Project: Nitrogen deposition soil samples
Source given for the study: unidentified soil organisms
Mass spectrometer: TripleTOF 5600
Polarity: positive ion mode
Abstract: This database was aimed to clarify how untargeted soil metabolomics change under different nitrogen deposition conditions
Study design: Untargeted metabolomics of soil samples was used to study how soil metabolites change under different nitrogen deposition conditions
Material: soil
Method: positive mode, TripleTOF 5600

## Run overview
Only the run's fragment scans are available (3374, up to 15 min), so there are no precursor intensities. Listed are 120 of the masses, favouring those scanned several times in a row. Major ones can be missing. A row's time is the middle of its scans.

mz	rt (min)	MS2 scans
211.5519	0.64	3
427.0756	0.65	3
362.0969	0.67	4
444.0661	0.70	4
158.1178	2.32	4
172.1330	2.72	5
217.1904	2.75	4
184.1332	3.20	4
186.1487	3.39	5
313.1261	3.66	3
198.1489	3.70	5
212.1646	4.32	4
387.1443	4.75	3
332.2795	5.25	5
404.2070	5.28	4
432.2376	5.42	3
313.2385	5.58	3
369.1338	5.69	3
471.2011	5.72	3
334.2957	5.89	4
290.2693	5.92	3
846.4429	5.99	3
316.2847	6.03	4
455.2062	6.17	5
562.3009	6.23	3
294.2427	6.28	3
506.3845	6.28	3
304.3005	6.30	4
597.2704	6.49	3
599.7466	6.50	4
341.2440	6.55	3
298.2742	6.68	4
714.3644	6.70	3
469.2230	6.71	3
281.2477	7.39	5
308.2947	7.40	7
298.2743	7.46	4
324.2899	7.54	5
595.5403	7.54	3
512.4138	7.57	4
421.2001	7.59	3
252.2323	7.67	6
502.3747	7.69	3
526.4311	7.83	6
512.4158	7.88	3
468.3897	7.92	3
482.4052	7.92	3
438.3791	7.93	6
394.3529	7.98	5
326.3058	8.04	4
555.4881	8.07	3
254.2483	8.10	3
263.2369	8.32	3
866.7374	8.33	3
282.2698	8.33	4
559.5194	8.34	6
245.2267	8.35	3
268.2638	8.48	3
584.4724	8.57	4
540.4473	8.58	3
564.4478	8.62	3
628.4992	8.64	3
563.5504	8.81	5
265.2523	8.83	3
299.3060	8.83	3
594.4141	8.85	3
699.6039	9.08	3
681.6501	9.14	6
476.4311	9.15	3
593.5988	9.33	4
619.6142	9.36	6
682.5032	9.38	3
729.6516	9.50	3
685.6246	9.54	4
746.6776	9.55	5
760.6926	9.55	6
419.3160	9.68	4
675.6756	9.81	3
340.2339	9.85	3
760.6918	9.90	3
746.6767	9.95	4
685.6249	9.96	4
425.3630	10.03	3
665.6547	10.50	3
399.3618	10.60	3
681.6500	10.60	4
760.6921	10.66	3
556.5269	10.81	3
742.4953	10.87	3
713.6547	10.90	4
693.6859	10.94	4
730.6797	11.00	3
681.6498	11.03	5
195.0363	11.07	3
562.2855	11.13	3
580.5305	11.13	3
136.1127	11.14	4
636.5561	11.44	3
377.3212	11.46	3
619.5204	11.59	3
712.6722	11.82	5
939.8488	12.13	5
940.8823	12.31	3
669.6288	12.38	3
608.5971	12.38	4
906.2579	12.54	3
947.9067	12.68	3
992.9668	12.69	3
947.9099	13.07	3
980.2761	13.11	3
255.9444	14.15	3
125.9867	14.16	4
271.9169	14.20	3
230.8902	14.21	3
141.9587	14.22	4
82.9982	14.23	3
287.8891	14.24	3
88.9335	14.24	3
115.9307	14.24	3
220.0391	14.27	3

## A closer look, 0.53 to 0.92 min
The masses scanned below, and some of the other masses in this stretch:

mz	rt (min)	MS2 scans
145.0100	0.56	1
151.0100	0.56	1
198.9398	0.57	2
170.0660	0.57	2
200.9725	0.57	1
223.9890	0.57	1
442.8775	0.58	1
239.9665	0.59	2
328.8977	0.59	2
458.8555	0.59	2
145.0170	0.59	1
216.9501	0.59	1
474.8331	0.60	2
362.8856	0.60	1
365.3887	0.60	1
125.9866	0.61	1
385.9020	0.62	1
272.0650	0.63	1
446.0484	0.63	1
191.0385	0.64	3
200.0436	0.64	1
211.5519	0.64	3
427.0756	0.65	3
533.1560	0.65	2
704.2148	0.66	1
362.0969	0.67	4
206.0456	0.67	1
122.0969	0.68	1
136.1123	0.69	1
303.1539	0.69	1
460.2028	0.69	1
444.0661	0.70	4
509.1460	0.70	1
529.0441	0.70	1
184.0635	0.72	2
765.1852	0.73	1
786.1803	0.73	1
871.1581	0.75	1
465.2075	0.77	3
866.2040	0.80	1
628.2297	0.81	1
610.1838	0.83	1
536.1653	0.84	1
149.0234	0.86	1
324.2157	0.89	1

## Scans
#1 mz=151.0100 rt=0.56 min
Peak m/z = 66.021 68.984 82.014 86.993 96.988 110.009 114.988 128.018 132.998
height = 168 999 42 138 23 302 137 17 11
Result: Mass differences fit 2 H2O to 114.988, CH2O2 + H2O to 86.993.

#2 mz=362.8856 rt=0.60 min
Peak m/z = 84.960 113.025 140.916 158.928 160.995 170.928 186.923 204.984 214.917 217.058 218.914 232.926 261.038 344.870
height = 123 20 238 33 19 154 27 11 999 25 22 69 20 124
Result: Reads as inorganic or metal-containing ion. (p = 0.80)

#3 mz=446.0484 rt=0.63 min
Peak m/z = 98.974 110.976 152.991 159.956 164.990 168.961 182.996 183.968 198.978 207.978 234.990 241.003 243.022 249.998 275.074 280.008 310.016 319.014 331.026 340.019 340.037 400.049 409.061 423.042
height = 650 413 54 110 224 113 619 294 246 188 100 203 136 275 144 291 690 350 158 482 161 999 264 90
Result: No confident match or formula.

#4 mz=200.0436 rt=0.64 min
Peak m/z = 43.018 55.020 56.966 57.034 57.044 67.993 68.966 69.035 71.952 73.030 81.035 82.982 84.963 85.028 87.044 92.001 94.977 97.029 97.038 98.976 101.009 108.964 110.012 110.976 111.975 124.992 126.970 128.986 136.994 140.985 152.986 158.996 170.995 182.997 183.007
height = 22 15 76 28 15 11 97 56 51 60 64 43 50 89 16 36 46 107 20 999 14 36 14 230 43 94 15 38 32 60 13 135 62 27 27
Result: Low-mass fragments fit 81.035 C5H5O+, 69.035 C4H5O+.

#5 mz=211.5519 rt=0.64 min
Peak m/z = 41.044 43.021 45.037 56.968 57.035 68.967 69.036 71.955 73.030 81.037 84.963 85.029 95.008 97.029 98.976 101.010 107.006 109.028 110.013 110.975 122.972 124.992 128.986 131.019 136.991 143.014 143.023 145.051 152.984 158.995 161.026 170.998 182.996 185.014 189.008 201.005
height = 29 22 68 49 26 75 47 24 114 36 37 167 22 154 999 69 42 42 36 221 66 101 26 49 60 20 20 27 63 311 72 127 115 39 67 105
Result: Unknown.

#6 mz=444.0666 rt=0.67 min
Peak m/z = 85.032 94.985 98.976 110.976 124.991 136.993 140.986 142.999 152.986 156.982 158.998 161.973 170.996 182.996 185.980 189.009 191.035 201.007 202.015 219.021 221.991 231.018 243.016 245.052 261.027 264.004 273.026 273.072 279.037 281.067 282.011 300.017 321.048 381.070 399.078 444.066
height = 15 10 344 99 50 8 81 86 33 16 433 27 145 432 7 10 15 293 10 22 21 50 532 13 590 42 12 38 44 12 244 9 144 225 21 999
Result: Mass differences fit C6H10O5 to 282.011.

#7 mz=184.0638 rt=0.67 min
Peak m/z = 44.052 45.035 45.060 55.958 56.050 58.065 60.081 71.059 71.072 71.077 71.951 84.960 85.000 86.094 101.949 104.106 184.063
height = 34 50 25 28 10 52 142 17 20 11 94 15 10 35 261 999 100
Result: Tentatively choline sulfate, C[N+](C)(C)CCOS(=O)(=O)[O-] (C5H14NO4S, [M]+). (p = 0.69).
Possible structures for C5H13NO4S [M]+ (probability): choline sulfate, C[N+](C)(C)CCOS(=O)(=O)[O-]: 69%; none of these: 31%
Annotated peaks: 58.065 C3H8N+; 60.081 C3H10N+; 104.106 C5H14NO+ (loss of SO3); 184.063 C5H14NO4S+ precursor

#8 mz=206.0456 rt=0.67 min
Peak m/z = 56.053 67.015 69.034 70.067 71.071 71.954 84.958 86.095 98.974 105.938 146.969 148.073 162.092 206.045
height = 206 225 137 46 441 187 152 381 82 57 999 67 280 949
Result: Best ion formula, uncertain: C5H13NNaO4S+. This scan alone may not settle the call. Some main peaks are unassigned, so the spectrum may be mixed.

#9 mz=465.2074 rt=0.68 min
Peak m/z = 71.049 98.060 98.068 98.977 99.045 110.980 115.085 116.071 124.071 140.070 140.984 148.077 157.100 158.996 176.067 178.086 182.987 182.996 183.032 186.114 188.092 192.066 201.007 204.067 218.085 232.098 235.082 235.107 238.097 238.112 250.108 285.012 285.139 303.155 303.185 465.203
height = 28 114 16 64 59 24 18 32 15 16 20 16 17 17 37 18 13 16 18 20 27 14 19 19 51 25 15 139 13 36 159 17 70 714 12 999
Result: [M+H]+ of C19H32N2O11; a weak lead is COC1=C(NC(CCC(N)=O)COC2OC(CO)C(O)C(O)C2O)CC(O)(CO)CC1=O or something close to it. (p = 0.51).
Possible structures for C19H32N2O11 [M+H]+ (probability): COC1=C(NC(CCC(N)=O)COC2OC(CO)C(O)C(O)C2O)CC(O)(CO)CC1=O: 38%; COC1=C(NC(CCC(N)=O)COC2C(CO)OC(O)C(O)C2O)CC(O)(CO)CC1=O: 18%; COC1=C(NC(CO)CCC(N)=O)CC(CO)(OC2C(CO)OC(O)C(O)C2O)CC1=O: 3%; none of these: 41%
Annotated peaks: 98.060 C5H8NO+; 99.045 C5H7O2+; 116.071 C5H10NO2+; 235.107 C12H15N2O3+; 250.108 C13H16NO4+; 303.155 C13H23N2O6+; 465.203 C19H33N2O11+ precursor

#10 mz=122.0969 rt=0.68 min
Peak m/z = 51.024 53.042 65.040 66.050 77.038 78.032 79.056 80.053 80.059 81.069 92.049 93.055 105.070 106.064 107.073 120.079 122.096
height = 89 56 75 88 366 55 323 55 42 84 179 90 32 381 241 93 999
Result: C8H12N+; most likely C8H11N as [M+H]+. No structure assigned. (p = 0.98). Class: Pyridines and derivatives.
Possible structures for C8H11N [M+H]+ (probability): 2,4,6-Trimethylpyridine, Cc1cc(C)nc(C)c1: 15%; 2,3,6-trimethylpyridine, Cc1ccc(C)c(C)n1: 6%; 2,3,5-Trimethylpyridine, Cc1cnc(C)c(C)c1: 4%; none of these: 75%
Annotated peaks: 51.024 C4H3+ (loss of C4H9N); 65.040 C5H5+ (loss of C3H7N); 77.038 C6H5+ (loss of C2H7N); 81.069 C6H9+ (loss of C2H3N); 92.049 C6H6N+ (loss of C2H6); 105.070 C8H9+ (loss of NH3); 106.064 C7H8N+ (loss of CH4); 122.096 C8H12N+ precursor

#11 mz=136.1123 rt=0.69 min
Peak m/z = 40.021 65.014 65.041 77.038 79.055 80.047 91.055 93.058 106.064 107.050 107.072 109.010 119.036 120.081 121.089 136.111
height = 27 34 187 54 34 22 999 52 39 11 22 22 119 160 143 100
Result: The ion is C9H14N+. (p = 1.00). Class: Benzene and substituted derivatives.
Annotated peaks: 77.038 C6H5+ (loss of C3H9N); 91.055 C7H7+ (loss of C2H7N); 120.081 C8H10N+ (loss of CH4); 136.111 C9H14N+ precursor

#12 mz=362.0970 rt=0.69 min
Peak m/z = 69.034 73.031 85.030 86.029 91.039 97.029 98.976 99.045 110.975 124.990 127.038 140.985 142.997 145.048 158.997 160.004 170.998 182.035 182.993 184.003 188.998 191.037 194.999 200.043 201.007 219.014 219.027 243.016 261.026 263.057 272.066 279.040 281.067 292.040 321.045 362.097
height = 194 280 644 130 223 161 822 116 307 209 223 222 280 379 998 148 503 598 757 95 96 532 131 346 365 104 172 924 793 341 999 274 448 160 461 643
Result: Mass differences fit C6H10O5 to 200.043, C6H12O6 to 182.035. Low-mass fragments fit 142.997 C5H3O5+, 91.039 C3H7O3+, 85.030 C4H5O2+.

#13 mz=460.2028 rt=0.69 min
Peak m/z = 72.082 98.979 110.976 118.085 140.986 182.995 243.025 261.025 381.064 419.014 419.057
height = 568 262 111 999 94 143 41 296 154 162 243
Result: Low-mass fragments fit 118.085 C5H12NO2+, 72.082 C4H10N+.

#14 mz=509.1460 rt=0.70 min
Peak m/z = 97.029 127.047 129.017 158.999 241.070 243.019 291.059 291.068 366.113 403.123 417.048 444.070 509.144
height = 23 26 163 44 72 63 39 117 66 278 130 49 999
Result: C18H30NaO15+; most likely C18H30O15 as [M+Na]+. No structure assigned. This scan alone may not settle the call. (p = 0.83).
Annotated peaks: 97.029 C5H5O2+; 129.017 C3H6NaO4+; 291.059 C7H15O12+; 291.068 C9H16NaO9+; 509.144 C18H30NaO15+ precursor

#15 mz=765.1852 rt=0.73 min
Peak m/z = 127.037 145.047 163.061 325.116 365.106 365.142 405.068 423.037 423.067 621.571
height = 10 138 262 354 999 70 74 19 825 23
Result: Best ion formula, uncertain: C32H38NaO20+. (p = 0.58).
Annotated peaks: 145.047 C4H10NaO4+; 163.061 C6H11O5+; 325.116 C12H21O10+

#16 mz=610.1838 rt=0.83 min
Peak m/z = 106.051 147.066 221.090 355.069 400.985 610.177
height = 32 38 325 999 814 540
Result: Reads as siloxane background ion. This scan alone may not settle the call. (p = 0.93)

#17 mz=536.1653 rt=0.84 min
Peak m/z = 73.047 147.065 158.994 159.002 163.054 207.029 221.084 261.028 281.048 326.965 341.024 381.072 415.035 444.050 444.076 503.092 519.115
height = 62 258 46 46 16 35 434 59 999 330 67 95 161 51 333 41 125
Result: Reads as siloxane background ion. (p = 0.95)

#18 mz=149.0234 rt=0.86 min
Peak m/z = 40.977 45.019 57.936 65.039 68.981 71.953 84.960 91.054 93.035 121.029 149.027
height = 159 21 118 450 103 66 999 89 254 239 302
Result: The ion is C8H5O3+. This scan alone may not settle the call. Some main peaks are unassigned, so the spectrum may be mixed.

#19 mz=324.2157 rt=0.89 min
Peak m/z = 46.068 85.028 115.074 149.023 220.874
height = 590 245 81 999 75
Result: Best ion formula, uncertain: C18H30NO4+. This scan alone may not settle the call. (p = 0.79).
Annotated peaks: 85.028 C4H5O2+; 115.074 C6H11O2+; 149.023 C8H5O3+

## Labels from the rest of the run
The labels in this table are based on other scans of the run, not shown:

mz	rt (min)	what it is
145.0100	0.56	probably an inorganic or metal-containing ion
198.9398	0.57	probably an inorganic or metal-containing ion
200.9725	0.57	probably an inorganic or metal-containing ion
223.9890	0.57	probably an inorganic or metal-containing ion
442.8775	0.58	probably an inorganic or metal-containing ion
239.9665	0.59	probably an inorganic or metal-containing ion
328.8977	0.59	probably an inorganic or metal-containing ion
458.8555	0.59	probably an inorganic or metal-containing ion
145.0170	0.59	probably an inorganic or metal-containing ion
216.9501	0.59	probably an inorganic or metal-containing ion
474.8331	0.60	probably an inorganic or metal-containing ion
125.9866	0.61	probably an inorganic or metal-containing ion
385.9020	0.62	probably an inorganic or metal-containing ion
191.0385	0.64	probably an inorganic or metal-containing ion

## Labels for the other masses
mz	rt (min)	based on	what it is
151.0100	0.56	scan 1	unlabelled
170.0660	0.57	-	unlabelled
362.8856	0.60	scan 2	probably an inorganic or metal-containing ion
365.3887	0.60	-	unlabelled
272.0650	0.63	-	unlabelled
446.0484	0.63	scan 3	unlabelled
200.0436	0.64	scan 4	unlabelled
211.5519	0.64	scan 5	unlabelled
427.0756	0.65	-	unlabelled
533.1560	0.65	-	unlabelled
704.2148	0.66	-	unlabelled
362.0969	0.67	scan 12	unlabelled
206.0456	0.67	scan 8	tentatively C5H13NNaO4S+ (the spectrum may be mixed)
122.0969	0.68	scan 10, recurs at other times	probably C8H11N [M+H]+ (perhaps background, or a peak's tail)
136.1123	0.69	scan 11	C9H14N+
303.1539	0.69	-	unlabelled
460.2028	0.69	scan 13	unlabelled
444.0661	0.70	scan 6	unlabelled
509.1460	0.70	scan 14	probably C18H30O15 [M+Na]+
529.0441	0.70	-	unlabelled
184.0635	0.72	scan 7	tentatively choline sulfate, C5H14NO4S [M]+
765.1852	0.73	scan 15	tentatively C32H38NaO20+
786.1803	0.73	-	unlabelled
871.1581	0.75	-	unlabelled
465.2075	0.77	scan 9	tentatively COC1=C(NC(CCC(N)=O)COC2OC(CO)C(O)C(O)C2O)CC(O)(CO)CC1=O or an isomer, C19H32N2O11 [M+H]+
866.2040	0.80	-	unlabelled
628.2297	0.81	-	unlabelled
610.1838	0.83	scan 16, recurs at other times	probably a siloxane background ion (perhaps background, or a peak's tail)
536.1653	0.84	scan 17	probably a siloxane background ion
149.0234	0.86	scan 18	probably C8H5O3+ (the spectrum may be mixed)
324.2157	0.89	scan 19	tentatively C18H30NO4+